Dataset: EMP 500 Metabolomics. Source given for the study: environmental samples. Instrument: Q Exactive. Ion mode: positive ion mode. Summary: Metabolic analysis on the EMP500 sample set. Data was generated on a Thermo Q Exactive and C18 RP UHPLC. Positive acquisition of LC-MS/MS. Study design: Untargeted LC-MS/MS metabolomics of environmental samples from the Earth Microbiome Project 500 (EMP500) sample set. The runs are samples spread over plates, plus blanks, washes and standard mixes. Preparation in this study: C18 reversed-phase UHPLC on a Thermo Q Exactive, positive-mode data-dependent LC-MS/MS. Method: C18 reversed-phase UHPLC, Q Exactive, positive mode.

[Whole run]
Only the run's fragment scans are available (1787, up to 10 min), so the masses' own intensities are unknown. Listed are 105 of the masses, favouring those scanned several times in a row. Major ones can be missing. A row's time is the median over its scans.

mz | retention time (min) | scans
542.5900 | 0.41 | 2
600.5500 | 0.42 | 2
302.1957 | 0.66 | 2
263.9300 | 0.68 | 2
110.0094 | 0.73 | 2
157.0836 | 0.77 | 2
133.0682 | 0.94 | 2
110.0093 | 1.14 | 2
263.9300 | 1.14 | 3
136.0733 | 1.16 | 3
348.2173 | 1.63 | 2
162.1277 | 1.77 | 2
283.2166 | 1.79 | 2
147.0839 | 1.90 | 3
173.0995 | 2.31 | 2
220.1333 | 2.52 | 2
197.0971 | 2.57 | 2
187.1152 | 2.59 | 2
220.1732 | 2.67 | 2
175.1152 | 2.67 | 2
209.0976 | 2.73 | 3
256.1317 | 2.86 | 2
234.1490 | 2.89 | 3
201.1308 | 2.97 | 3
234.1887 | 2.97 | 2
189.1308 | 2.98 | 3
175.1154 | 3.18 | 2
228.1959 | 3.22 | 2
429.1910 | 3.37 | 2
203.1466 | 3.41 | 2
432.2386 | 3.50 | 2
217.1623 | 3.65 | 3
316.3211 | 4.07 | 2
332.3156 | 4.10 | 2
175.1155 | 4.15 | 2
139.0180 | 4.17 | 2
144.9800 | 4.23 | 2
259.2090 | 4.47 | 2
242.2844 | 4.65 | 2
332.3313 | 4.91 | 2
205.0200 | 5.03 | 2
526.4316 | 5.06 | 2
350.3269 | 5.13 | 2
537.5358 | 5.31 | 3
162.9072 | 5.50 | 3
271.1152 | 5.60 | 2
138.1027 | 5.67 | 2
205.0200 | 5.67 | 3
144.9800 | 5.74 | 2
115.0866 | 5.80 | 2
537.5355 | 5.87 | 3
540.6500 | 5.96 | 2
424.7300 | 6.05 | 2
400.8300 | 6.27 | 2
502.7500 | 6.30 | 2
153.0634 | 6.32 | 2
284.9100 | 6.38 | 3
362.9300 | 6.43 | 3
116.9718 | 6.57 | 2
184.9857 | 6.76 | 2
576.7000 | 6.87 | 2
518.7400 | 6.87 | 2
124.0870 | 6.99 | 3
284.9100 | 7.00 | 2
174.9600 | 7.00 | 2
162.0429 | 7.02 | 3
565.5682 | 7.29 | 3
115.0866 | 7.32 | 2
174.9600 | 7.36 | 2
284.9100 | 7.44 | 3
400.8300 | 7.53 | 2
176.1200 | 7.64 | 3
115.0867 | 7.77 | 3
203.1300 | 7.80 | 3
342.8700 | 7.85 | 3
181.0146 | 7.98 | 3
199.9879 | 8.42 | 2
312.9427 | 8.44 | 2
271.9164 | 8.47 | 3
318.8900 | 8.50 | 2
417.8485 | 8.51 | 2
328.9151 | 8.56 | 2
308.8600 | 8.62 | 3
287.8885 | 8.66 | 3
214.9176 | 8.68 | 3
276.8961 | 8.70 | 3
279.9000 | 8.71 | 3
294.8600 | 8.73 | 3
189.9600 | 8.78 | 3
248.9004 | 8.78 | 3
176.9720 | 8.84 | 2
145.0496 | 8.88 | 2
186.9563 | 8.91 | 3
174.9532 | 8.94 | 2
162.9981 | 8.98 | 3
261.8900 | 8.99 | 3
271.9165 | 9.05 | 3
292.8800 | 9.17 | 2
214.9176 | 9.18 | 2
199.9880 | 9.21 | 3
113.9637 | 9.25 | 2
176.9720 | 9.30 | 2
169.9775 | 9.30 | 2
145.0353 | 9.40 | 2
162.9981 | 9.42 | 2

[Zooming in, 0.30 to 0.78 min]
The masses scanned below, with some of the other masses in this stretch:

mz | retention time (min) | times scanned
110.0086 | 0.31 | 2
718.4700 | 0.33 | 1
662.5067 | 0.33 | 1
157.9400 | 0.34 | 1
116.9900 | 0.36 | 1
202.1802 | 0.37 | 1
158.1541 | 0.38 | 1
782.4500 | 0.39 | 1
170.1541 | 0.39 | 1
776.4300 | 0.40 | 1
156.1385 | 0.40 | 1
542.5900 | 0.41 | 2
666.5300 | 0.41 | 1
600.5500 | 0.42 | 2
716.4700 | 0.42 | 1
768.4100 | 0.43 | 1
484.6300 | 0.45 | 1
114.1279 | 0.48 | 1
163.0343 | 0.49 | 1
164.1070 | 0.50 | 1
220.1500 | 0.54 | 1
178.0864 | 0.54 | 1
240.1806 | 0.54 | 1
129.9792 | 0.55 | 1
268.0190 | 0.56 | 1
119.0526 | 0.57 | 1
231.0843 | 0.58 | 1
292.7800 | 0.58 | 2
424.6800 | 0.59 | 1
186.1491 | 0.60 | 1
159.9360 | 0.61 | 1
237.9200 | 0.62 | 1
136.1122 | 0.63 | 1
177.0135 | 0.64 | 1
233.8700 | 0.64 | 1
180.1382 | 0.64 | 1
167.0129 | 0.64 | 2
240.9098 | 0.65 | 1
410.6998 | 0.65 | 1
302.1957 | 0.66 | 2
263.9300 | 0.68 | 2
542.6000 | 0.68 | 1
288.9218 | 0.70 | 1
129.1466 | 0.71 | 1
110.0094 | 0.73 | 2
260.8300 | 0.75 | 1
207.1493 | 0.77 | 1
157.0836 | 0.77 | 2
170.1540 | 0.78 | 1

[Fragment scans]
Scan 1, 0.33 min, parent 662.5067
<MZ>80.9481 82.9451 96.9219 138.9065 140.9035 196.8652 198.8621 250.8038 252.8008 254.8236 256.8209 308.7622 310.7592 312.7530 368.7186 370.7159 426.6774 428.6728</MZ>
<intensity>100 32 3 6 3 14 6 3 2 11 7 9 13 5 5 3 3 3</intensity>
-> Reads as inorganic or metal-containing ion.

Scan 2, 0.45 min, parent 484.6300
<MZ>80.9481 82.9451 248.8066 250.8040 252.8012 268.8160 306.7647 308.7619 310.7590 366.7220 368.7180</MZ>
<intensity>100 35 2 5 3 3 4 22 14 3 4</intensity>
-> Reads as inorganic or metal-containing ion.

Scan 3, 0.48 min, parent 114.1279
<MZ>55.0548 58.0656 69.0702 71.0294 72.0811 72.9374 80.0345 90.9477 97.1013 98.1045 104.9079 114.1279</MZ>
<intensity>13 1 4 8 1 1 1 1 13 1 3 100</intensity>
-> Assigned ions: 97.1013 C7H13+, 55.0548 C4H7+. The ion is C7H16N+.

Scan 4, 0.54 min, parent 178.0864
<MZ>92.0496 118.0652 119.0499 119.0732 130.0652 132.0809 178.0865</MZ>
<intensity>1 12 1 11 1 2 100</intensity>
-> Likely formula C10H11NO2 ([M+H]+, ion C10H12NO2+).
Candidates for C10H11NO2 [M+H]+, with the chance of each: 18% 5-pyridin-3-ylpent-4-enoic acid, O=C(O)CCC=Cc1cccnc1; 82% something else

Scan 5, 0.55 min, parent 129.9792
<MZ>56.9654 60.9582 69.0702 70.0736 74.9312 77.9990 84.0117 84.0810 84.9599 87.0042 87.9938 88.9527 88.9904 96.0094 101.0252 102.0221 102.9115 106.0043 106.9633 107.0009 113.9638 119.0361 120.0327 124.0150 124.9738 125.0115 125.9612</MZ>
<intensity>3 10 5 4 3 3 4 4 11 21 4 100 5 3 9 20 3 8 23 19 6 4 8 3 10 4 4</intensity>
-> Reads as nickel adduct ion (NiC3H6NO+). This scan alone may not settle the call.

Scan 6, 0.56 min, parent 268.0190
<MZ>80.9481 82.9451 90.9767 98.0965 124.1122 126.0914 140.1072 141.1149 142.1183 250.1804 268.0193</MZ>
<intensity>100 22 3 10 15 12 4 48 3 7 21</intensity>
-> No confident formula. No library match.

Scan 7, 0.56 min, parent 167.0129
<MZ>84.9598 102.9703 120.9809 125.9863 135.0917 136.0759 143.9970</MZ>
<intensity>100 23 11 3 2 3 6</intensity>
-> Reads as inorganic or metal-containing ion.

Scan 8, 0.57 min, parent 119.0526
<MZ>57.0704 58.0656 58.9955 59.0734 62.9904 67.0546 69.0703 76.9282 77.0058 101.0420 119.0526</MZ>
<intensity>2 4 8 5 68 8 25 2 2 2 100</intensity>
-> Likely formula C5H10OS ([M+H]+, ion C5H11OS+).
Candidates for C5H10OS [M+H]+, with the chance of each: 41% 3-methyl-1-sulfinylbutane, CC(C)CC=S=O; 6% 1-sulfinylpentane, CCCCC=[S+][O-] (in silico); 5% 2-methyl-1-sulfinylbutane, CCC(C)C=S=O; 48% something else

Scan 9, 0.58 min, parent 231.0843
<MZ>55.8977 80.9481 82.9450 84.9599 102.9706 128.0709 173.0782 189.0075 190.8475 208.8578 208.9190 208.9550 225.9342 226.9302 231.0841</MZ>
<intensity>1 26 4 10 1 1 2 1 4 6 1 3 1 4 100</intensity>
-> The ion is C8H16NaO6+. This ion alone may not settle the call.

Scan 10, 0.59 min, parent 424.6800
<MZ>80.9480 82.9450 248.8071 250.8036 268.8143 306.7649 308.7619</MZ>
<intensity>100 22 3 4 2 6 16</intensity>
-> Reads as inorganic or metal-containing ion.

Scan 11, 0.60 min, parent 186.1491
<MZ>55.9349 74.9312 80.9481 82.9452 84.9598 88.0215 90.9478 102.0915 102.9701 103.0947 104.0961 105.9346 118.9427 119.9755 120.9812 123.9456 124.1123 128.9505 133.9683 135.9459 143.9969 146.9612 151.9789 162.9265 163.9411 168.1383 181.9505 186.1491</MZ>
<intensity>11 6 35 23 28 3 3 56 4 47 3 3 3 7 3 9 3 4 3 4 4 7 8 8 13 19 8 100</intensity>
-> Mass differences fit H2O to 168.1383. The ion is C10H20NO2+.

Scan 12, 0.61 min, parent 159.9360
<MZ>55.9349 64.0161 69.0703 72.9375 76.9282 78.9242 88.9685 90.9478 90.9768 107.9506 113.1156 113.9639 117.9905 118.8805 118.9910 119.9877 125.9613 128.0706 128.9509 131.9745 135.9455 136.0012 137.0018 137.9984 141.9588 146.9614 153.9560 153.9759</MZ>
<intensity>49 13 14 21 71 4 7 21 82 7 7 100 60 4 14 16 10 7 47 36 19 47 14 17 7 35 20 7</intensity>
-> Reads as inorganic or metal-containing ion.

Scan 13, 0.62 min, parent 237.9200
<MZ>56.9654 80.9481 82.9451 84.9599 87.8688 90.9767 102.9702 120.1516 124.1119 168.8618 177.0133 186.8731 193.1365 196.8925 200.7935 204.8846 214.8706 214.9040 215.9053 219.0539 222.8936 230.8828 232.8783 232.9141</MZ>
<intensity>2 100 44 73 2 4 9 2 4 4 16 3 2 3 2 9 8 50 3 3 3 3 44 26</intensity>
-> Reads as inorganic or metal-containing ion.

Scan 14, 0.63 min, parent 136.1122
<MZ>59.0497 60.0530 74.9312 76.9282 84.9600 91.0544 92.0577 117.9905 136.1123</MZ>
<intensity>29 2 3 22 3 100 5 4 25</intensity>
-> Mass differences fit C2H7N to 91.0544. The ion is C9H14N+. This scan alone may not settle the call.

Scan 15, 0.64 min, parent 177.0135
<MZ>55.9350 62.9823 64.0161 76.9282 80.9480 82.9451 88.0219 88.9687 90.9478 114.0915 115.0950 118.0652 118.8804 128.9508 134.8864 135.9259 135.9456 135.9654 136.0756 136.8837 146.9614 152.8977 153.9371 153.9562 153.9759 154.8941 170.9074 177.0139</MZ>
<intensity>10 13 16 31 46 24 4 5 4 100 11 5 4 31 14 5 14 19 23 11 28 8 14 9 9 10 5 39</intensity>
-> Reads as inorganic or metal-containing ion.

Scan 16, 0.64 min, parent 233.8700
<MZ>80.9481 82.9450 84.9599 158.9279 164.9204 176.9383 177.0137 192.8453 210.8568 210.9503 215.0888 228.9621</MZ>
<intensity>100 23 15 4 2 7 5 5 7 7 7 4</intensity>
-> Reads as inorganic or metal-containing ion.

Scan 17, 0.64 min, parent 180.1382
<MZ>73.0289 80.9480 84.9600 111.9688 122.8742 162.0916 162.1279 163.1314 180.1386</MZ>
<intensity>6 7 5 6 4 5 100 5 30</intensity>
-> The ion is C11H18NO+.

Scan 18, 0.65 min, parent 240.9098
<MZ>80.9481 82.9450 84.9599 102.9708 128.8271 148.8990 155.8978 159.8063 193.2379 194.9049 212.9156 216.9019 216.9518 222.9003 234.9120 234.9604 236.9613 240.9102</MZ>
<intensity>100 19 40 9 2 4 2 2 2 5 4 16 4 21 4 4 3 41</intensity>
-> Reads as inorganic or metal-containing ion.

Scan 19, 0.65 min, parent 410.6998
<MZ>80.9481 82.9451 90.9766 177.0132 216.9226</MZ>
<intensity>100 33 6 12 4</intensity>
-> Reads as inorganic or metal-containing ion.

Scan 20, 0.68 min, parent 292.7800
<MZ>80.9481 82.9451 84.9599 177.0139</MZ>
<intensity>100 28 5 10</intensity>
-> Reads as inorganic or metal-containing ion.

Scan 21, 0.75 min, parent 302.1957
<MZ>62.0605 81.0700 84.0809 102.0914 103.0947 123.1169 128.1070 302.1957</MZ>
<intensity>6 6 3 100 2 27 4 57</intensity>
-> Tentatively CC1(C)CC(OC(=O)CCC(=O)O)CC(C)(C)N1CCO (C15H27NO5, [M+H]+).
Candidates for C15H27NO5 [M+H]+, with the chance of each: 66% CC1(C)CC(OC(=O)CCC(=O)O)CC(C)(C)N1CCO; 5% CC1(C)CC(O)CC(C)(C)N1CCOC(=O)CCC(=O)O; 4% CCON1C(C)(C)CC(OC(=O)CCC(=O)O)CC1(C)C; 3% CC(O)N1C(C)(C)CC(OC(=O)CCC(=O)O)CC1(C)C; 22% something else

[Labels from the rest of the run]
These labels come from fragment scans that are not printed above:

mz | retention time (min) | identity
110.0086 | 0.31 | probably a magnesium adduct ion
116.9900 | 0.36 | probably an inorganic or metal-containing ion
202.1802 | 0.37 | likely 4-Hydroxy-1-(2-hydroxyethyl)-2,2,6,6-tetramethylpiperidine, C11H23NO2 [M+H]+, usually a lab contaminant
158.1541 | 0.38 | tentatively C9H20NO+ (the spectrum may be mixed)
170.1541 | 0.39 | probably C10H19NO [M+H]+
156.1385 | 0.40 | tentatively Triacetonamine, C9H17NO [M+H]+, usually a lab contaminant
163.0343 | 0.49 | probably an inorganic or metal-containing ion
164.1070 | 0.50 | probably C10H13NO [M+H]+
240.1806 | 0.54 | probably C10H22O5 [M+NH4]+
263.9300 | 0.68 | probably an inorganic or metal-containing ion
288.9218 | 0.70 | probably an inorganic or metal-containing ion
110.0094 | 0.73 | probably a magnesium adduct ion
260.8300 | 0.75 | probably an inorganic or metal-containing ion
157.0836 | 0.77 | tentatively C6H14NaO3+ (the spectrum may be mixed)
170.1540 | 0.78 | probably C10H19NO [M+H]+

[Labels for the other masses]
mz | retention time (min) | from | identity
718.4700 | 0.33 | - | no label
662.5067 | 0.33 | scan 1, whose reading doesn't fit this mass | no label
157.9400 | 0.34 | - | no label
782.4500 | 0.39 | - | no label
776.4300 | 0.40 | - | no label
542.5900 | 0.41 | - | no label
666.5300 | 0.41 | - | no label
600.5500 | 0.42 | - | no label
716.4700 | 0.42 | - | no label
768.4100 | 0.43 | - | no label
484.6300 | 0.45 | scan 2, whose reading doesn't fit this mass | no label
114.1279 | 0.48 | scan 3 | C7H16N+
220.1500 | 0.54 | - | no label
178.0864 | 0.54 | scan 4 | probably C10H11NO2 [M+H]+
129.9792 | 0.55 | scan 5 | probably a nickel adduct ion
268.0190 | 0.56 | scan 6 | no label
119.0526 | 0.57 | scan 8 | probably C5H10OS [M+H]+
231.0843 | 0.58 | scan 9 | probably C8H16NaO6+
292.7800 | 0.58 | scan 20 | probably an inorganic or metal-containing ion
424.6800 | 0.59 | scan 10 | probably an inorganic or metal-containing ion
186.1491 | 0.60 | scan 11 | probably C10H20NO2+
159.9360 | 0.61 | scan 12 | probably an inorganic or metal-containing ion
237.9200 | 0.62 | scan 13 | probably an inorganic or metal-containing ion
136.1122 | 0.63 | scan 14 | probably C9H14N+
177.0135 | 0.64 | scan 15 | probably an inorganic or metal-containing ion
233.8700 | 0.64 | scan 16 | probably an inorganic or metal-containing ion
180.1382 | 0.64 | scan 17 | C11H18NO+
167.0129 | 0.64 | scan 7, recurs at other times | probably an inorganic or metal-containing ion (perhaps background, or a peak's tail)
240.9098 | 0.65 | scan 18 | probably an inorganic or metal-containing ion
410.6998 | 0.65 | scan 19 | probably an inorganic or metal-containing ion
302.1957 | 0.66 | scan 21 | tentatively CC1(C)CC(OC(=O)CCC(=O)O)CC(C)(C)N1CCO, C15H27NO5 [M+H]+, usually a lab contaminant
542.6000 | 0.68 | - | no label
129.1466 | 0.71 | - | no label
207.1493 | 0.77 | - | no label